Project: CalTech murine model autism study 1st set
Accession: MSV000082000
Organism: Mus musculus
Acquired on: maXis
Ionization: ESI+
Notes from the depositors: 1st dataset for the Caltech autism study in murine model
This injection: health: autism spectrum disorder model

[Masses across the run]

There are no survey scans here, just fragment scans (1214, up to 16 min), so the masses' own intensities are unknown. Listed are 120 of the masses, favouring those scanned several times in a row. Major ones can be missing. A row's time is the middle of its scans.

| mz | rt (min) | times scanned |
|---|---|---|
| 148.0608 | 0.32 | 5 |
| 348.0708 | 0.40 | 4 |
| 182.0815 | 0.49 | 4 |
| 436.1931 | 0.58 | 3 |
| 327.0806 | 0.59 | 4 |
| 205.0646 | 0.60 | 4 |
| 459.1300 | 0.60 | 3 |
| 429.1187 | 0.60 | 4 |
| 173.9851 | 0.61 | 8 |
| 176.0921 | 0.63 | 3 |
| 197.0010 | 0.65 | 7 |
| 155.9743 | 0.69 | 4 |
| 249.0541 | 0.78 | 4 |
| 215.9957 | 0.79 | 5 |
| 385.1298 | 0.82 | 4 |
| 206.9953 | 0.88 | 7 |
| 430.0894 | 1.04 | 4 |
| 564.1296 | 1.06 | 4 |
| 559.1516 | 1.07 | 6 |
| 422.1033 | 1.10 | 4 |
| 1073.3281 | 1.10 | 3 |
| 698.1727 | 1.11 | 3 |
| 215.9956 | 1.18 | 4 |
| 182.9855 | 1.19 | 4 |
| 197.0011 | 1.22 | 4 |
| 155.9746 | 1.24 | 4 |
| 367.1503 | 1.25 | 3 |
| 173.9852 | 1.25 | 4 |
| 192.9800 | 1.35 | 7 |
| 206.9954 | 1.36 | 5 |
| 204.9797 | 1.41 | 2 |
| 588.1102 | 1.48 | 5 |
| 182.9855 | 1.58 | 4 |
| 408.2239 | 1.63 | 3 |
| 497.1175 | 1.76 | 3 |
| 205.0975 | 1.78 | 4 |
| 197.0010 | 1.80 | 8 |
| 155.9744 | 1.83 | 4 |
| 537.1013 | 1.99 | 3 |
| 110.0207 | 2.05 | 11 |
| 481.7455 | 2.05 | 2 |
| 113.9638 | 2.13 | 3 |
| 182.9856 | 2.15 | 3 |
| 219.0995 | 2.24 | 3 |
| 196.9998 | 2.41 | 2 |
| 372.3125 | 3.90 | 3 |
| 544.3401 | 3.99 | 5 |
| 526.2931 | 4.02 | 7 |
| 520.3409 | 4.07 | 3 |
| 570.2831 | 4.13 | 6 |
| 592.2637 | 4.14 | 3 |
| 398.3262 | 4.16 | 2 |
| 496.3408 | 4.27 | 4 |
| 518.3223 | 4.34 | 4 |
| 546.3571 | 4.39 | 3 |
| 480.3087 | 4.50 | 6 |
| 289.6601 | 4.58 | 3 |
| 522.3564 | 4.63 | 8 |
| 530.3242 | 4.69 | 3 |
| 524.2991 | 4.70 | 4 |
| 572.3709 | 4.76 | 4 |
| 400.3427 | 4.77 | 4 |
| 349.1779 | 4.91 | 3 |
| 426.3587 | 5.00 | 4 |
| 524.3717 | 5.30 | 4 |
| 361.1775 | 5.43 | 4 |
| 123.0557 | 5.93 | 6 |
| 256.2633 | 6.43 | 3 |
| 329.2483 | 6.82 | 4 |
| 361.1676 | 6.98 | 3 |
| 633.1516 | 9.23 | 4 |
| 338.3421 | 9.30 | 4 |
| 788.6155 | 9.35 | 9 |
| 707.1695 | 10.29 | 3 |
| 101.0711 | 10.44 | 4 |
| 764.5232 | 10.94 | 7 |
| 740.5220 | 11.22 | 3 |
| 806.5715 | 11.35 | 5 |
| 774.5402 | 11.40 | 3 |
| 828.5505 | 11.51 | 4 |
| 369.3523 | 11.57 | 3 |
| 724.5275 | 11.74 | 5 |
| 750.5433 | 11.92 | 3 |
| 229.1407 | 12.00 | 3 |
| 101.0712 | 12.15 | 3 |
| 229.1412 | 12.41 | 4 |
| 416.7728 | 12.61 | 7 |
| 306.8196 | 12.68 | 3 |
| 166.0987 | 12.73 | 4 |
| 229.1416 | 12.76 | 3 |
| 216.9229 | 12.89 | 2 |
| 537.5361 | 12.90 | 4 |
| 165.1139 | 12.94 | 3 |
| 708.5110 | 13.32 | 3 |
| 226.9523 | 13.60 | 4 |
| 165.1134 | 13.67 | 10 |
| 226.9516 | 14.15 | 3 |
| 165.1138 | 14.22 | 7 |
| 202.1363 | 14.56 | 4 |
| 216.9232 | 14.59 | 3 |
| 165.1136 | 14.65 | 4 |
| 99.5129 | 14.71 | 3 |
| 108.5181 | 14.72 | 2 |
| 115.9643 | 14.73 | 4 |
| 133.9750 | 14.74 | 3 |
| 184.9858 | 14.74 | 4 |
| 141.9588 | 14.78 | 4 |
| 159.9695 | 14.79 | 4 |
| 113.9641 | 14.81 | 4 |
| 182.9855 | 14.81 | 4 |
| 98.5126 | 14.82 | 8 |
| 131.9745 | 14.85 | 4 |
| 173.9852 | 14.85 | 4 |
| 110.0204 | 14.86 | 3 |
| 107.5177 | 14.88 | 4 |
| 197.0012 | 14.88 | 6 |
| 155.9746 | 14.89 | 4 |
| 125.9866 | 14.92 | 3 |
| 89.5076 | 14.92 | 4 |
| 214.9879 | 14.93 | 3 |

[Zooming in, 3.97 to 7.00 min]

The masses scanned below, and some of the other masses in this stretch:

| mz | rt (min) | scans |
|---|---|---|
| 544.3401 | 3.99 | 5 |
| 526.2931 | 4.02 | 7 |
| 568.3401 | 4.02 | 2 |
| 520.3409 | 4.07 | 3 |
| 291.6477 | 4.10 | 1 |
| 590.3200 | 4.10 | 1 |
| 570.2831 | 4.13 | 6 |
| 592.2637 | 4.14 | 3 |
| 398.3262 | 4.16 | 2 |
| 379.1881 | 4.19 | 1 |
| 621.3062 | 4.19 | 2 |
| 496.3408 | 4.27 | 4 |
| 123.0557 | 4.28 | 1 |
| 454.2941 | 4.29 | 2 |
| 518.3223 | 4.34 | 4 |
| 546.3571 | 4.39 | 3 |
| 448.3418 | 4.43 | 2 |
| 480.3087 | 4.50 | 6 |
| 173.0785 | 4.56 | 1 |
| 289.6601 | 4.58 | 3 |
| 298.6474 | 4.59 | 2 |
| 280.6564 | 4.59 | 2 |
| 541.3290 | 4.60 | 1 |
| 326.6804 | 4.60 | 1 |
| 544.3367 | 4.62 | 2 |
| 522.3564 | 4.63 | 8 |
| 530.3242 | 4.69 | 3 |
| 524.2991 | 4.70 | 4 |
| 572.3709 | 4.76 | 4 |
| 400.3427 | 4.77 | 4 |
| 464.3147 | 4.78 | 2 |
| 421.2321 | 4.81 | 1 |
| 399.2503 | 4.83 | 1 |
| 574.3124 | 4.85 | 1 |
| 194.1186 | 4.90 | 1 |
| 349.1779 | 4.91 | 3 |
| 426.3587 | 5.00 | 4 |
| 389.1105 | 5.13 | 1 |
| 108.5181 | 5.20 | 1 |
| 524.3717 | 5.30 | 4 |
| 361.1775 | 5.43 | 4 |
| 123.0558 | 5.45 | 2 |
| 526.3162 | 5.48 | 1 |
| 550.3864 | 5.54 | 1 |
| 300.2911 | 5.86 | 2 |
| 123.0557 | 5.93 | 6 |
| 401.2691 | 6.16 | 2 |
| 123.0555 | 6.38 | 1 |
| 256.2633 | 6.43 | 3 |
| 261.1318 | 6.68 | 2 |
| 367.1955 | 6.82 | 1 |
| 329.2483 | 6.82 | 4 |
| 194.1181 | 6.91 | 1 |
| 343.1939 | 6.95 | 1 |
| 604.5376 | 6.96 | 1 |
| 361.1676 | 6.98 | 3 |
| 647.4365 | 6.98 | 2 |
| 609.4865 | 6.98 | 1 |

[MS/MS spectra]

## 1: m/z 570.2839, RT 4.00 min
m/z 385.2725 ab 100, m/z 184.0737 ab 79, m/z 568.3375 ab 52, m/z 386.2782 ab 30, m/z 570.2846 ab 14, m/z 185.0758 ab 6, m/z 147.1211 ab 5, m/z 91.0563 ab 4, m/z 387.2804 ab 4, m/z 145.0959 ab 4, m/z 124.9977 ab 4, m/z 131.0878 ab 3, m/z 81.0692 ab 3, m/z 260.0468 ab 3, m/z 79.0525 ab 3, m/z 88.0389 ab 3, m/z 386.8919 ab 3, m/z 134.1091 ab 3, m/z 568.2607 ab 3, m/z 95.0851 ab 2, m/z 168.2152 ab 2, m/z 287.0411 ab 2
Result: C28H45NO9P+; most likely C28H44NO9P as [M+H]+. No structure assigned. Class: Glycerophospholipids.

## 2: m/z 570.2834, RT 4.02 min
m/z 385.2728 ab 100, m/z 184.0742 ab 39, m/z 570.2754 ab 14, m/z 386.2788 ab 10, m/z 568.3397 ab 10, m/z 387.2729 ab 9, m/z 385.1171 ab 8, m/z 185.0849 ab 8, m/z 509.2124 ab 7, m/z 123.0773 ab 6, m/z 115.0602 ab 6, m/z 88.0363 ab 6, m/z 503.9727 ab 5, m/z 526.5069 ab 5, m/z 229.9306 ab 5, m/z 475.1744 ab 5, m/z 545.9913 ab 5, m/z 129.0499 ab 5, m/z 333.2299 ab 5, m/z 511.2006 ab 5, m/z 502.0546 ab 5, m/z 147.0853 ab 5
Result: A weak lead: LPS 22:6, C28H44NO9P, [M+H]+.
Peaks: 387.2729 C21H39O6+; 570.2754 C28H45NO9P+ precursor

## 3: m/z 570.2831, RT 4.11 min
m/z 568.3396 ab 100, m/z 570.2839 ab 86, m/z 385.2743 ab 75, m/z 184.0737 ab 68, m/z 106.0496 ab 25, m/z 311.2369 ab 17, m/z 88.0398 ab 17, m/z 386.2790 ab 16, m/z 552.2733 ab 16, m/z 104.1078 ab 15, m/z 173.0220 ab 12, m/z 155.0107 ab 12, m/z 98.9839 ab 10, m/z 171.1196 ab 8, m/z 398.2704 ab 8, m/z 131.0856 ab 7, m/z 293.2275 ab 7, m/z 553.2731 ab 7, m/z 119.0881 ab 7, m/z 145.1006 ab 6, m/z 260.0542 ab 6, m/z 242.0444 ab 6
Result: The ion is C28H45NO9P+. Class: Glycerophospholipids.
Peaks: 88.0398 C3H6NO2+; 98.9839 H4O4P+; 104.1078 C5H14NO+; 106.0496 C3H8NO3+; 131.0856 C10H11+; 145.1006 C11H13+; 155.0107 C3H8O5P+; 242.0444 C13H8NO4+; 260.0542 C13H10NO5+; 311.2369 C22H31O+; 385.2743 C25H37O3+; 552.2733 C28H43NO8P+ (loss of H2O); 570.2839 C28H45NO9P+ precursor

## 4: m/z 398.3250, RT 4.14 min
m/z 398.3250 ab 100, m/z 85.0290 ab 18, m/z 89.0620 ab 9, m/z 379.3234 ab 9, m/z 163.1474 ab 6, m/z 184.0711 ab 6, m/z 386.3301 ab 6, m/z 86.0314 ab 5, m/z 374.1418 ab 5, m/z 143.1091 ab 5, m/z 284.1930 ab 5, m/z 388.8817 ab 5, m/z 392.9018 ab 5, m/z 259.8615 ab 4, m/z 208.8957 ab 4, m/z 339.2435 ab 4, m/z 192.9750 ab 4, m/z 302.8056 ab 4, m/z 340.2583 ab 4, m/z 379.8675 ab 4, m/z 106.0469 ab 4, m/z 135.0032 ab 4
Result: Small ions: 163.1474 C12H19+, 85.0290 C4H5O2+.

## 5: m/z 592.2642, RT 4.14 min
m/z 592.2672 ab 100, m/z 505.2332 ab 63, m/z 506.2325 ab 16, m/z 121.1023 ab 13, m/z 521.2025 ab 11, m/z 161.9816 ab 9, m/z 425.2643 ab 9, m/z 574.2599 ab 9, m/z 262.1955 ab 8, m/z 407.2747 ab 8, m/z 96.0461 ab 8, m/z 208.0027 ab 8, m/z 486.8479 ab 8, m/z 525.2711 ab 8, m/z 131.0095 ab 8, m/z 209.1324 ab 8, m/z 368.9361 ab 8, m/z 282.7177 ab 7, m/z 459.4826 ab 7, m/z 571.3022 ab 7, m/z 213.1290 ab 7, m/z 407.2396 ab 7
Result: Appears at about the same time as scan 2, and the two masses fit one molecule, C28H44NO9P, as [M+H]+ there and [M+Na]+ here. So this ion is probably C28H44NNaO9P+.

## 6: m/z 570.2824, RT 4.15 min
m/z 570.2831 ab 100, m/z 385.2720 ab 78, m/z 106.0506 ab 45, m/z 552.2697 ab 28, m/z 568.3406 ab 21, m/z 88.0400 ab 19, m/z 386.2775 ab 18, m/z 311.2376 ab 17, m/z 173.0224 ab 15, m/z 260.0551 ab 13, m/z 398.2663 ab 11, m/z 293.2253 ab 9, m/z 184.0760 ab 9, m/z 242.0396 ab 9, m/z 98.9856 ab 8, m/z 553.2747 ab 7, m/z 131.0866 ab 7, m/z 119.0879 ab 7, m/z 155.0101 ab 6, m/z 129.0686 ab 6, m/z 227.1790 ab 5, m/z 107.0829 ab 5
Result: Likely the lipid LPS 22:6 (C28H44NO9P, [M+H]+).
Peaks: 88.0400 C3H6NO2+; 106.0506 C3H8NO3+; 129.0686 C10H9+; 155.0101 C3H8O5P+; 184.0760 C12H10NO+; 227.1790 C17H23+; 260.0551 C13H10NO5+; 293.2253 C22H29+; 311.2376 C22H31O+; 552.2697 C28H43NO8P+ (loss of H2O); 570.2831 C28H45NO9P+ precursor

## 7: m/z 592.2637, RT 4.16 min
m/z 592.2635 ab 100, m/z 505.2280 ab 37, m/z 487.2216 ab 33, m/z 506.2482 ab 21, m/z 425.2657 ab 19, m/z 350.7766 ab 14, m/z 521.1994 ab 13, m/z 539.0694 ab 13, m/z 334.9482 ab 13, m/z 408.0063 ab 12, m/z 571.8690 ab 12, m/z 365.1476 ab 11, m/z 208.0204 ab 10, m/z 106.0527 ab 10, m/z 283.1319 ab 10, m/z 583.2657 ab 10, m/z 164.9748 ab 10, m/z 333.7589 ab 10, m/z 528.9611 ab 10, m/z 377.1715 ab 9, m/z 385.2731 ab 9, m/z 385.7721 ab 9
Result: Comes out with scan 6, and the two masses fit one molecule, C28H44NO9P, as [M+H]+ there and [M+Na]+ here. So this ion is probably C28H44NNaO9P+.

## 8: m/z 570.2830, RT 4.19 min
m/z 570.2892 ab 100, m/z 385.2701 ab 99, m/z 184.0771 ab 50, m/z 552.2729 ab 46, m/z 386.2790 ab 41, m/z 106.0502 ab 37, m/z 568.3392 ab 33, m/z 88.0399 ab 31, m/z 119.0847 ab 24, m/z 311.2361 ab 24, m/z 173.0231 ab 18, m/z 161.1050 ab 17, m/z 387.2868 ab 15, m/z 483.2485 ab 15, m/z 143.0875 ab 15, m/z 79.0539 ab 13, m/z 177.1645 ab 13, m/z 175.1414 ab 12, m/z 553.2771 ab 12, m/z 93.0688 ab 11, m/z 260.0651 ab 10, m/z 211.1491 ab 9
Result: Precursor loses H2O to 552.2729. Small ions: 119.0847 C9H11+, 106.0502 C3H8NO3+, 88.0399 C3H6NO2+, 79.0539 C6H7+. Candidate ion formulas, none certain: C27H44N3O8S+, score 0.19.

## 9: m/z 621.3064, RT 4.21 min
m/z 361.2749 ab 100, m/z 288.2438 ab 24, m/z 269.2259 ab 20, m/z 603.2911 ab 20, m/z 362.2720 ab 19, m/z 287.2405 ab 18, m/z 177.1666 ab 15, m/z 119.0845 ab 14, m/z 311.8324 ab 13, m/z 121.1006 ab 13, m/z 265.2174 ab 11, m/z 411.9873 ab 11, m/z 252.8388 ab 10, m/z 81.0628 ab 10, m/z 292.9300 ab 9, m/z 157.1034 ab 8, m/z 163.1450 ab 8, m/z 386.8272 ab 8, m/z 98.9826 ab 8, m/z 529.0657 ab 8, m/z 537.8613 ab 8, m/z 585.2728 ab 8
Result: Likely the lipid LPI 20:4 (C29H49O12P, [M+H]+). This scan alone may not settle the call.
Peaks: 98.9826 H4O4P+; 119.0845 C9H11+; 121.1006 C9H13+; 269.2259 C20H29+; 288.2438 C20H32O+•; 361.2749 C23H37O3+; 603.2911 C29H48O11P+ (loss of H2O)

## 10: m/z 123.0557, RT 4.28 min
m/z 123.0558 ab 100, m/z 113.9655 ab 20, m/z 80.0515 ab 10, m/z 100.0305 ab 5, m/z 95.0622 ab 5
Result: Ion formula probably C6H7N2O+. This scan alone may not settle the call.

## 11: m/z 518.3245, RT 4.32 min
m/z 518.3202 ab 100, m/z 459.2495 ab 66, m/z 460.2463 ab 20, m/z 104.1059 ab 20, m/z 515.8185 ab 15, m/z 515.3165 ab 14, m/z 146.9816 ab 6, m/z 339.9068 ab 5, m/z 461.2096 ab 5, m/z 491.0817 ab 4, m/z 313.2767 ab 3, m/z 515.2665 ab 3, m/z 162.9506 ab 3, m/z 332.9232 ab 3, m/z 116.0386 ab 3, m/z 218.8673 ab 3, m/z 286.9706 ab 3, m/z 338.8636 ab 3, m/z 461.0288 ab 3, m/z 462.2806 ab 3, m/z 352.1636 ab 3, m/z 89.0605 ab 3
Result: A weak lead: LPC 16:0, C24H50NO7P, [M+Na]+. This scan alone may not settle the call.
Peaks: 104.1059 C5H14NO+; 146.9816 C2H5NaO4P+; 459.2495 C21H41NaO7P+ (loss of C3H9N); 518.3202 C24H50NNaO7P+ precursor

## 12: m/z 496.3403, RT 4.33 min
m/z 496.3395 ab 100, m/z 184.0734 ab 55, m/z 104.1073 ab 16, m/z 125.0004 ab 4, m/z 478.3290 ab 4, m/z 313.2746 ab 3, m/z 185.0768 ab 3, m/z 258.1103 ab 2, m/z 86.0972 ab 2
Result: Elutes with scan 11, and the two masses fit one molecule, C24H50NO7P, as [M+Na]+ there and [M+H]+ here. lysophosphatidylcholine; LPC 16:0; C24H50NO7P; [M+H]+.
Peaks: 104.1073 C5H14NO+; 125.0004 C2H6O4P+; 184.0734 C5H15NO4P+; 478.3290 C24H49NO6P+ (loss of H2O); 496.3395 C24H51NO7P+ precursor

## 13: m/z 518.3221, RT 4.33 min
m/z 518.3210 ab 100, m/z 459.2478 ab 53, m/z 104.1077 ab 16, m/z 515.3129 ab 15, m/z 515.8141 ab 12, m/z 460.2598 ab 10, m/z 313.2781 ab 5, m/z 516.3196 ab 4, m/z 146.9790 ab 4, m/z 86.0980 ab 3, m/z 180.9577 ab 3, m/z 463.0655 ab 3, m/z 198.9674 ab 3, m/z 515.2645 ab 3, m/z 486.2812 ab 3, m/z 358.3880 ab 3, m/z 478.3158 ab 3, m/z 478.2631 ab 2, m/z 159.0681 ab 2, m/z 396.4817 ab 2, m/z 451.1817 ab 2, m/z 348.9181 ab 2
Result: Elutes with scan 12, and together they fit one molecule, C24H50NO7P, as [M+H]+ there and [M+Na]+ here. Likely the lipid LPC 16:0 (C24H50NO7P, [M+Na]+).
Peaks: 104.1077 C5H14NO+; 459.2478 C21H41NaO7P+ (loss of C3H9N); 518.3210 C24H50NNaO7P+ precursor

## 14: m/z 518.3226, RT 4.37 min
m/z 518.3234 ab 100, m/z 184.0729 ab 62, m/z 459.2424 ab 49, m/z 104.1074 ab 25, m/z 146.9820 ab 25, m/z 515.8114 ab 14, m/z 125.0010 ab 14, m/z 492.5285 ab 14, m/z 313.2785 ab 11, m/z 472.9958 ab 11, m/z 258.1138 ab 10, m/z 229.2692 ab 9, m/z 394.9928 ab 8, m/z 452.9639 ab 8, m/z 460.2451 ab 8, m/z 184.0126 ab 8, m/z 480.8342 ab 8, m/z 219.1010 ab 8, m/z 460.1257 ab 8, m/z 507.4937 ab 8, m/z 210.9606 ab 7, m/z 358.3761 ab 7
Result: Comes out with scan 12, and together they fit one molecule, C24H50NO7P, as [M+H]+ there and [M+Na]+ here. The ion is then C24H50NNaO7P+.

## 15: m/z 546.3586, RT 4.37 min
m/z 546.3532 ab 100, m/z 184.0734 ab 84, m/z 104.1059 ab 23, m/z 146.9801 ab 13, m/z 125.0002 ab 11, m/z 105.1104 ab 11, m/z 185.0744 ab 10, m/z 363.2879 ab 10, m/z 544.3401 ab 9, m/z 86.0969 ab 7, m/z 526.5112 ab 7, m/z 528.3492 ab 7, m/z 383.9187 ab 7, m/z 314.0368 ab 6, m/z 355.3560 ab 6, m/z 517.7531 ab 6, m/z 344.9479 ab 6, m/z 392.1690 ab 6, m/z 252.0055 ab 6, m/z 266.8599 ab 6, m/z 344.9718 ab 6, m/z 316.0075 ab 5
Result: Ion formula probably C28H53NO7P+. Class: Glycerophospholipids.
Peaks: 86.0969 C5H12N+; 104.1059 C5H14NO+; 125.0002 C2H6O4P+; 184.0734 C5H15NO4P+; 355.3560 C23H47O2+; 363.2879 C23H39O3+; 546.3532 C28H53NO7P+ precursor

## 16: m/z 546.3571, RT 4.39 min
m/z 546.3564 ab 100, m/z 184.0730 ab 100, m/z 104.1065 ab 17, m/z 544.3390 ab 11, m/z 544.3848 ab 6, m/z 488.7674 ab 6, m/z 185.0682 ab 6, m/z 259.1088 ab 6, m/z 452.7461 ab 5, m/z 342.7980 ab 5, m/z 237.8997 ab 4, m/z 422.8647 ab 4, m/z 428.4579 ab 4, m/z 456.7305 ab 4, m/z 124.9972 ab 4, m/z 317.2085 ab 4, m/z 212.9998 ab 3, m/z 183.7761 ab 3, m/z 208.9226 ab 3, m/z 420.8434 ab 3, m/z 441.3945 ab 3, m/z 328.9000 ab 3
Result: C28H53NO7P+; most likely C28H52NO7P as [M+H]+. No structure assigned. Class: Glycerophospholipids.
Peaks: 104.1065 C5H14NO+; 184.0730 C5H15NO4P+; 259.1088 C12H20O4P+; 546.3564 C28H53NO7P+ precursor

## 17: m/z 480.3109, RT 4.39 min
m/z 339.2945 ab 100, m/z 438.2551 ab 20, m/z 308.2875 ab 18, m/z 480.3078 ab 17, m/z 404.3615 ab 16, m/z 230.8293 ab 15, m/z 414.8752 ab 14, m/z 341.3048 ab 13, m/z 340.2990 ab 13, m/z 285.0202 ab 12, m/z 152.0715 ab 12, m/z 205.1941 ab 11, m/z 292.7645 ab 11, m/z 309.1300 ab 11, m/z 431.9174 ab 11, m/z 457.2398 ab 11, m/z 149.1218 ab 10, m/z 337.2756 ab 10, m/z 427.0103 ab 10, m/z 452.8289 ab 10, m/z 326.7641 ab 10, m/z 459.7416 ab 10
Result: Ion formula probably C23H47NO7P+. This scan alone may not settle the call. Some main peaks are unassigned, so the spectrum may be mixed.

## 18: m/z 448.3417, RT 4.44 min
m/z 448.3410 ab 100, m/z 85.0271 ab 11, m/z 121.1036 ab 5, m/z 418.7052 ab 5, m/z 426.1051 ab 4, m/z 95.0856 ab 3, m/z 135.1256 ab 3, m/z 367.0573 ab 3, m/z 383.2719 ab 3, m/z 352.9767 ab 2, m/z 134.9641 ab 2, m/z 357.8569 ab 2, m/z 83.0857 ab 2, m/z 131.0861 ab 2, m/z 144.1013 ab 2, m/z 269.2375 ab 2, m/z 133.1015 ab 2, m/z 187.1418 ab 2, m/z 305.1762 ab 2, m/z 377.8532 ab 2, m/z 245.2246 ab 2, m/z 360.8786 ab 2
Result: The ion is C27H46NO4+.

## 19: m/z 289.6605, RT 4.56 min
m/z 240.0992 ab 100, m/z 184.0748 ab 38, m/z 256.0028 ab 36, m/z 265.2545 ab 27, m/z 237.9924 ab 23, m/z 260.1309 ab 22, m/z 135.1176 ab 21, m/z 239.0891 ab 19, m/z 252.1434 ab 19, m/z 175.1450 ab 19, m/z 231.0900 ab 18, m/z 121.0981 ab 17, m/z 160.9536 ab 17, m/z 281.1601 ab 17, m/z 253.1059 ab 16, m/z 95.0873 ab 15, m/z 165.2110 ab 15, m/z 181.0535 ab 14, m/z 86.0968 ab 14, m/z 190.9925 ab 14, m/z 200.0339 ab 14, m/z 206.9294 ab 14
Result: Small ions: 86.0968 C5H12N+.

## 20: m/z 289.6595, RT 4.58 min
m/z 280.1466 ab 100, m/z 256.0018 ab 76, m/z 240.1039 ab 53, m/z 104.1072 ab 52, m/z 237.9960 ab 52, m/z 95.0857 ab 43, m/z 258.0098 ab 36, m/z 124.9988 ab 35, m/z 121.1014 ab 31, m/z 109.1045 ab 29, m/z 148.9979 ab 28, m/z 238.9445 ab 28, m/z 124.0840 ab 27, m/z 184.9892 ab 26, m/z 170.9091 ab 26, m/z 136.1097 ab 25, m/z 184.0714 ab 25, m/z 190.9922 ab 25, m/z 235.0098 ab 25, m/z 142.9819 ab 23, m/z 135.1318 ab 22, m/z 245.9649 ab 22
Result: Unknown.

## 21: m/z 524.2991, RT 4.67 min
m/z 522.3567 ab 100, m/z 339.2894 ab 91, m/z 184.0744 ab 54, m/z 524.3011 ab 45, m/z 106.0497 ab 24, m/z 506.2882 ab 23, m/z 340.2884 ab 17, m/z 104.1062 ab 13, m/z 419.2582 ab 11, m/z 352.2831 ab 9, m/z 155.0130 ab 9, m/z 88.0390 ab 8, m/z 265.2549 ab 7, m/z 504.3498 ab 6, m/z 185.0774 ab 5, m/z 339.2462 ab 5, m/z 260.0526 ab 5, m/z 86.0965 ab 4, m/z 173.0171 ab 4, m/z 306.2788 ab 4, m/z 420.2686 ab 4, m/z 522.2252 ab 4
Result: The ion is C24H47NO9P+. Class: Glycerophospholipids.
Peaks: 86.0965 C5H12N+; 88.0390 C3H6NO2+; 104.1062 C5H14NO+; 106.0497 C3H8NO3+; 339.2894 C21H39O3+; 352.2831 C21H38NO3+; 506.2882 C24H45NO8P+ (loss of H2O); 524.3011 C24H47NO9P+ precursor

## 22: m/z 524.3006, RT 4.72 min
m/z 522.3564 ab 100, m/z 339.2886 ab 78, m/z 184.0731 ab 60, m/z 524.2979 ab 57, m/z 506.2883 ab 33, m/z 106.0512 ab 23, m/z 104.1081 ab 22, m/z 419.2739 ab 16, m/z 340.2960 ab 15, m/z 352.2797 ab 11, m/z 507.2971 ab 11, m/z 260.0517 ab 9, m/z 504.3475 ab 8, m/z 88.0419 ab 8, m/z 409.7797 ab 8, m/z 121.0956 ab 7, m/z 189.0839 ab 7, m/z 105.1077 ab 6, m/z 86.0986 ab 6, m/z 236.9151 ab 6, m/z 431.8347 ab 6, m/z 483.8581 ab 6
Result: Ion formula probably C24H47NO9P+. Class: Glycerophospholipids. This scan alone may not settle the call.
Peaks: 184.0731 C5H15NO4P+; 260.0517 C6H15NO8P+; 339.2886 C21H39O3+; 506.2883 C24H45NO8P+ (loss of H2O)

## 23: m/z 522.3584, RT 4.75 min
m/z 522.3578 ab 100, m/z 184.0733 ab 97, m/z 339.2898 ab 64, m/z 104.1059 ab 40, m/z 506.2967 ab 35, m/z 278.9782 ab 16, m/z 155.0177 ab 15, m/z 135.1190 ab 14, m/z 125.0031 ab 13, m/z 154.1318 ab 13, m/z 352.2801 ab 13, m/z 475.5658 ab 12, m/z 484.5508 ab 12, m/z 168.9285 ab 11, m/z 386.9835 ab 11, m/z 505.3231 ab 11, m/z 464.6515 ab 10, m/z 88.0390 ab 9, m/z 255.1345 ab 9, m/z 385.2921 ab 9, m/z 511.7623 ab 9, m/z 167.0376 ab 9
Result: The ion is C26H53NO7P+. Class: Glycerophospholipids. This scan alone may not settle the call.
Peaks: 88.0390 C3H6NO2+; 104.1059 C5H14NO+; 184.0733 C5H15NO4P+; 255.1345 C10H24O5P+; 339.2898 C21H39O3+; 522.3578 C26H53NO7P+ precursor

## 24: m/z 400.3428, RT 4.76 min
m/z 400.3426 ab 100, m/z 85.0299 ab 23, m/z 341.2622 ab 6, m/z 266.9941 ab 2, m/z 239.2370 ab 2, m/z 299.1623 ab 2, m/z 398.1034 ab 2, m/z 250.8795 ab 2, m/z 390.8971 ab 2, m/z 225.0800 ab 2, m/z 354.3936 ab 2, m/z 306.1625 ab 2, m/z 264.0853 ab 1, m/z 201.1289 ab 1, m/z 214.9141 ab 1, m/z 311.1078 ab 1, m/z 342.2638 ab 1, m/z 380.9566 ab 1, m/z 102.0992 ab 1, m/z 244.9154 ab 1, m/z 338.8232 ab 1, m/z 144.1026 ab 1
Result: The ion is C23H46NO4+.

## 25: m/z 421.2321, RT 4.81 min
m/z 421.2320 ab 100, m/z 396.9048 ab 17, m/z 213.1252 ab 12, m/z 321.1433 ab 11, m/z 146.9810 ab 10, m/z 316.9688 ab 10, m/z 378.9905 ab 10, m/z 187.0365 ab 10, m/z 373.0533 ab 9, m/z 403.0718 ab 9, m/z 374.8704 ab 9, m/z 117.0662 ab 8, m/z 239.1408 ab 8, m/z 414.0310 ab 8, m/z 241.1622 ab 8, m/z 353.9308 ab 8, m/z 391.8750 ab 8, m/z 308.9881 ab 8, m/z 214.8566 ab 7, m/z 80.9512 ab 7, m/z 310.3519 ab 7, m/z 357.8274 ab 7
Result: Ion formula probably C18H39NaO7P+.

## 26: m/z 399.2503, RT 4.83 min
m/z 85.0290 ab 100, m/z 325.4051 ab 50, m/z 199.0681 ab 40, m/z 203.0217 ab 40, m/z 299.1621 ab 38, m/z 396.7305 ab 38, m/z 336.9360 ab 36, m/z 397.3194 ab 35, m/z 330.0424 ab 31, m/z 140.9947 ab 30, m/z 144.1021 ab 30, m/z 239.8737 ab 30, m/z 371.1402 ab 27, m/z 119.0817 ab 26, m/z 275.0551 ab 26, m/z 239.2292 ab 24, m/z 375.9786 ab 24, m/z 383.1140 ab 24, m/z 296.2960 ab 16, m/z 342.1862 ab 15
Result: The ion is C18H40O7P+. This scan alone may not settle the call. Some main peaks are unassigned, so the spectrum may be mixed.

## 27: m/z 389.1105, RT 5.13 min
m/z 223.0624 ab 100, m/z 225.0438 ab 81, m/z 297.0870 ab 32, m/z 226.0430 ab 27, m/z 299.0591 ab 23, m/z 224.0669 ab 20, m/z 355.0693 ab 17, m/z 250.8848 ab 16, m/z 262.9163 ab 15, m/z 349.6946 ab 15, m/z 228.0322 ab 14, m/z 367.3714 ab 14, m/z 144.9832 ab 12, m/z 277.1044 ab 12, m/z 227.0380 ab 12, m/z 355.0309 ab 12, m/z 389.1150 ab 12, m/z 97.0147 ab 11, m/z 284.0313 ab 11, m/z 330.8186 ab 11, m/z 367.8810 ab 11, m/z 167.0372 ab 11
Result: Reads as siloxane background ion.

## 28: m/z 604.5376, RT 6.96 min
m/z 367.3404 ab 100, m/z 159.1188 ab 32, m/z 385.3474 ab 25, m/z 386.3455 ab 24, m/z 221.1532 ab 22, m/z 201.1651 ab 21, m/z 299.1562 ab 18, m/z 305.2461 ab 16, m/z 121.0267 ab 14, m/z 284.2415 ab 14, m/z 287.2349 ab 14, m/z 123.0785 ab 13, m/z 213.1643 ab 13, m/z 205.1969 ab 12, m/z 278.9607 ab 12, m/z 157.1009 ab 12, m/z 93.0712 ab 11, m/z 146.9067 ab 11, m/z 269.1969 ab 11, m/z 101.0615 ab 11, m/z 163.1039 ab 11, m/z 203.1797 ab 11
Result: Small ions: 157.1009 C12H13+.

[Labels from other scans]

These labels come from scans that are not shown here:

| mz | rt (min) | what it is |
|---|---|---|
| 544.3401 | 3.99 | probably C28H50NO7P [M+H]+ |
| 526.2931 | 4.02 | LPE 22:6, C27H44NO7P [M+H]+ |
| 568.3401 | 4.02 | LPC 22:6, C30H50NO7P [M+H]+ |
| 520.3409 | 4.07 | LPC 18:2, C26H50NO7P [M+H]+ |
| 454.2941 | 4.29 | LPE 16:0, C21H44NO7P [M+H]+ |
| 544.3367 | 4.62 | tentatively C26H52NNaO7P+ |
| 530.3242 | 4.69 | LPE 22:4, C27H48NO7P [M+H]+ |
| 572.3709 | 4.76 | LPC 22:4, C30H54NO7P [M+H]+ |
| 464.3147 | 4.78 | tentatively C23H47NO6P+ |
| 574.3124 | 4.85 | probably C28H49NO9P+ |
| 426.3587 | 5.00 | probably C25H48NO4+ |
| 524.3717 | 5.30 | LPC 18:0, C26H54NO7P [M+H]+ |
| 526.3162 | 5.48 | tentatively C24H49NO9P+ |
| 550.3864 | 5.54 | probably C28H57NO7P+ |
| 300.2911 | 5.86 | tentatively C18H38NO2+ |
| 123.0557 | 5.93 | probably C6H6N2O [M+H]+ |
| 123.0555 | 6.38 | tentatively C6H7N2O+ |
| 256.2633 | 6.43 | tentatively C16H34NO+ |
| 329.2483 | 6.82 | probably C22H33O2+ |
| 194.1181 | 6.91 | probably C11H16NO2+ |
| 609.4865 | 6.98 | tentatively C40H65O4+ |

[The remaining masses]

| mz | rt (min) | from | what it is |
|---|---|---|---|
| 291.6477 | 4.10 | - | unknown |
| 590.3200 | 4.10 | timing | probably [M+Na]+ of the molecule that gives 568.3401 (LPC 22:6) |
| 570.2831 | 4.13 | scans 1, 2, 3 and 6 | likely LPS 22:6, C28H44NO9P [M+H]+ |
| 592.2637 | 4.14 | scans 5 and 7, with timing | probably [M+Na]+ of the molecule that gives 570.2831 (likely LPS 22:6) |
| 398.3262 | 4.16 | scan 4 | unknown |
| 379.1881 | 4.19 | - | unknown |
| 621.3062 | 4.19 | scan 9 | likely LPI 20:4, C29H49O12P [M+H]+ |
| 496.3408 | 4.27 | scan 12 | LPC 16:0, C24H50NO7P [M+H]+ |
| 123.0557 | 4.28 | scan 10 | tentatively C6H7N2O+ |
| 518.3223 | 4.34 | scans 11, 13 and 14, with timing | probably [M+Na]+ of the molecule that gives 496.3408 (LPC 16:0) |
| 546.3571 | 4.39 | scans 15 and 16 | probably C28H52NO7P [M+H]+ |
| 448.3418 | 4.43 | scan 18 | probably C27H46NO4+ |
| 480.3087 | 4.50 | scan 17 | tentatively C23H47NO7P+ (the spectrum may be mixed) |
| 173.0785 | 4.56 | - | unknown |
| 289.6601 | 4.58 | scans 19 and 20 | unknown |
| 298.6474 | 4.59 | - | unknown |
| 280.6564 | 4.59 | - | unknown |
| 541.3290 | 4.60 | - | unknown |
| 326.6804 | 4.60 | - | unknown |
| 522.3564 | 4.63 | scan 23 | probably C26H53NO7P+ |
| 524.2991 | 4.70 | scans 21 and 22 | C24H47NO9P+ |
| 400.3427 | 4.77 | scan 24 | probably C23H46NO4+ |
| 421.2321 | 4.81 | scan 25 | tentatively C18H39NaO7P+ |
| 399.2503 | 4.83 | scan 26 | probably C18H40O7P+ (the spectrum may be mixed) |
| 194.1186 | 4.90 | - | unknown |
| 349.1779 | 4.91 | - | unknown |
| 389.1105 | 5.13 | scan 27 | probably a siloxane background ion |
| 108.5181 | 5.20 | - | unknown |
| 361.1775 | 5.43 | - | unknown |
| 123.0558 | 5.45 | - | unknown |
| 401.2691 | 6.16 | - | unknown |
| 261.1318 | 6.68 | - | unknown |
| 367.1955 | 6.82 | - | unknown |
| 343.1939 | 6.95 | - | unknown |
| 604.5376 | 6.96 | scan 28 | unknown |
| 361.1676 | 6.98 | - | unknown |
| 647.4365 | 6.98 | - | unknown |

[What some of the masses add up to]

- At 4.02 min, 2 masses probably come from one molecule, LPC 22:6 (C30H50NO7P): 568.3401 [M+H]+ and 590.3200 [M+Na]+.
- At 4.13 min, 2 masses probably come from one molecule, likely LPS 22:6 (C28H44NO9P): 570.2831 [M+H]+ and 592.2637 [M+Na]+.
- At 4.27 min, 2 masses probably come from one molecule, LPC 16:0 (C24H50NO7P): 496.3408 [M+H]+ and 518.3223 [M+Na]+.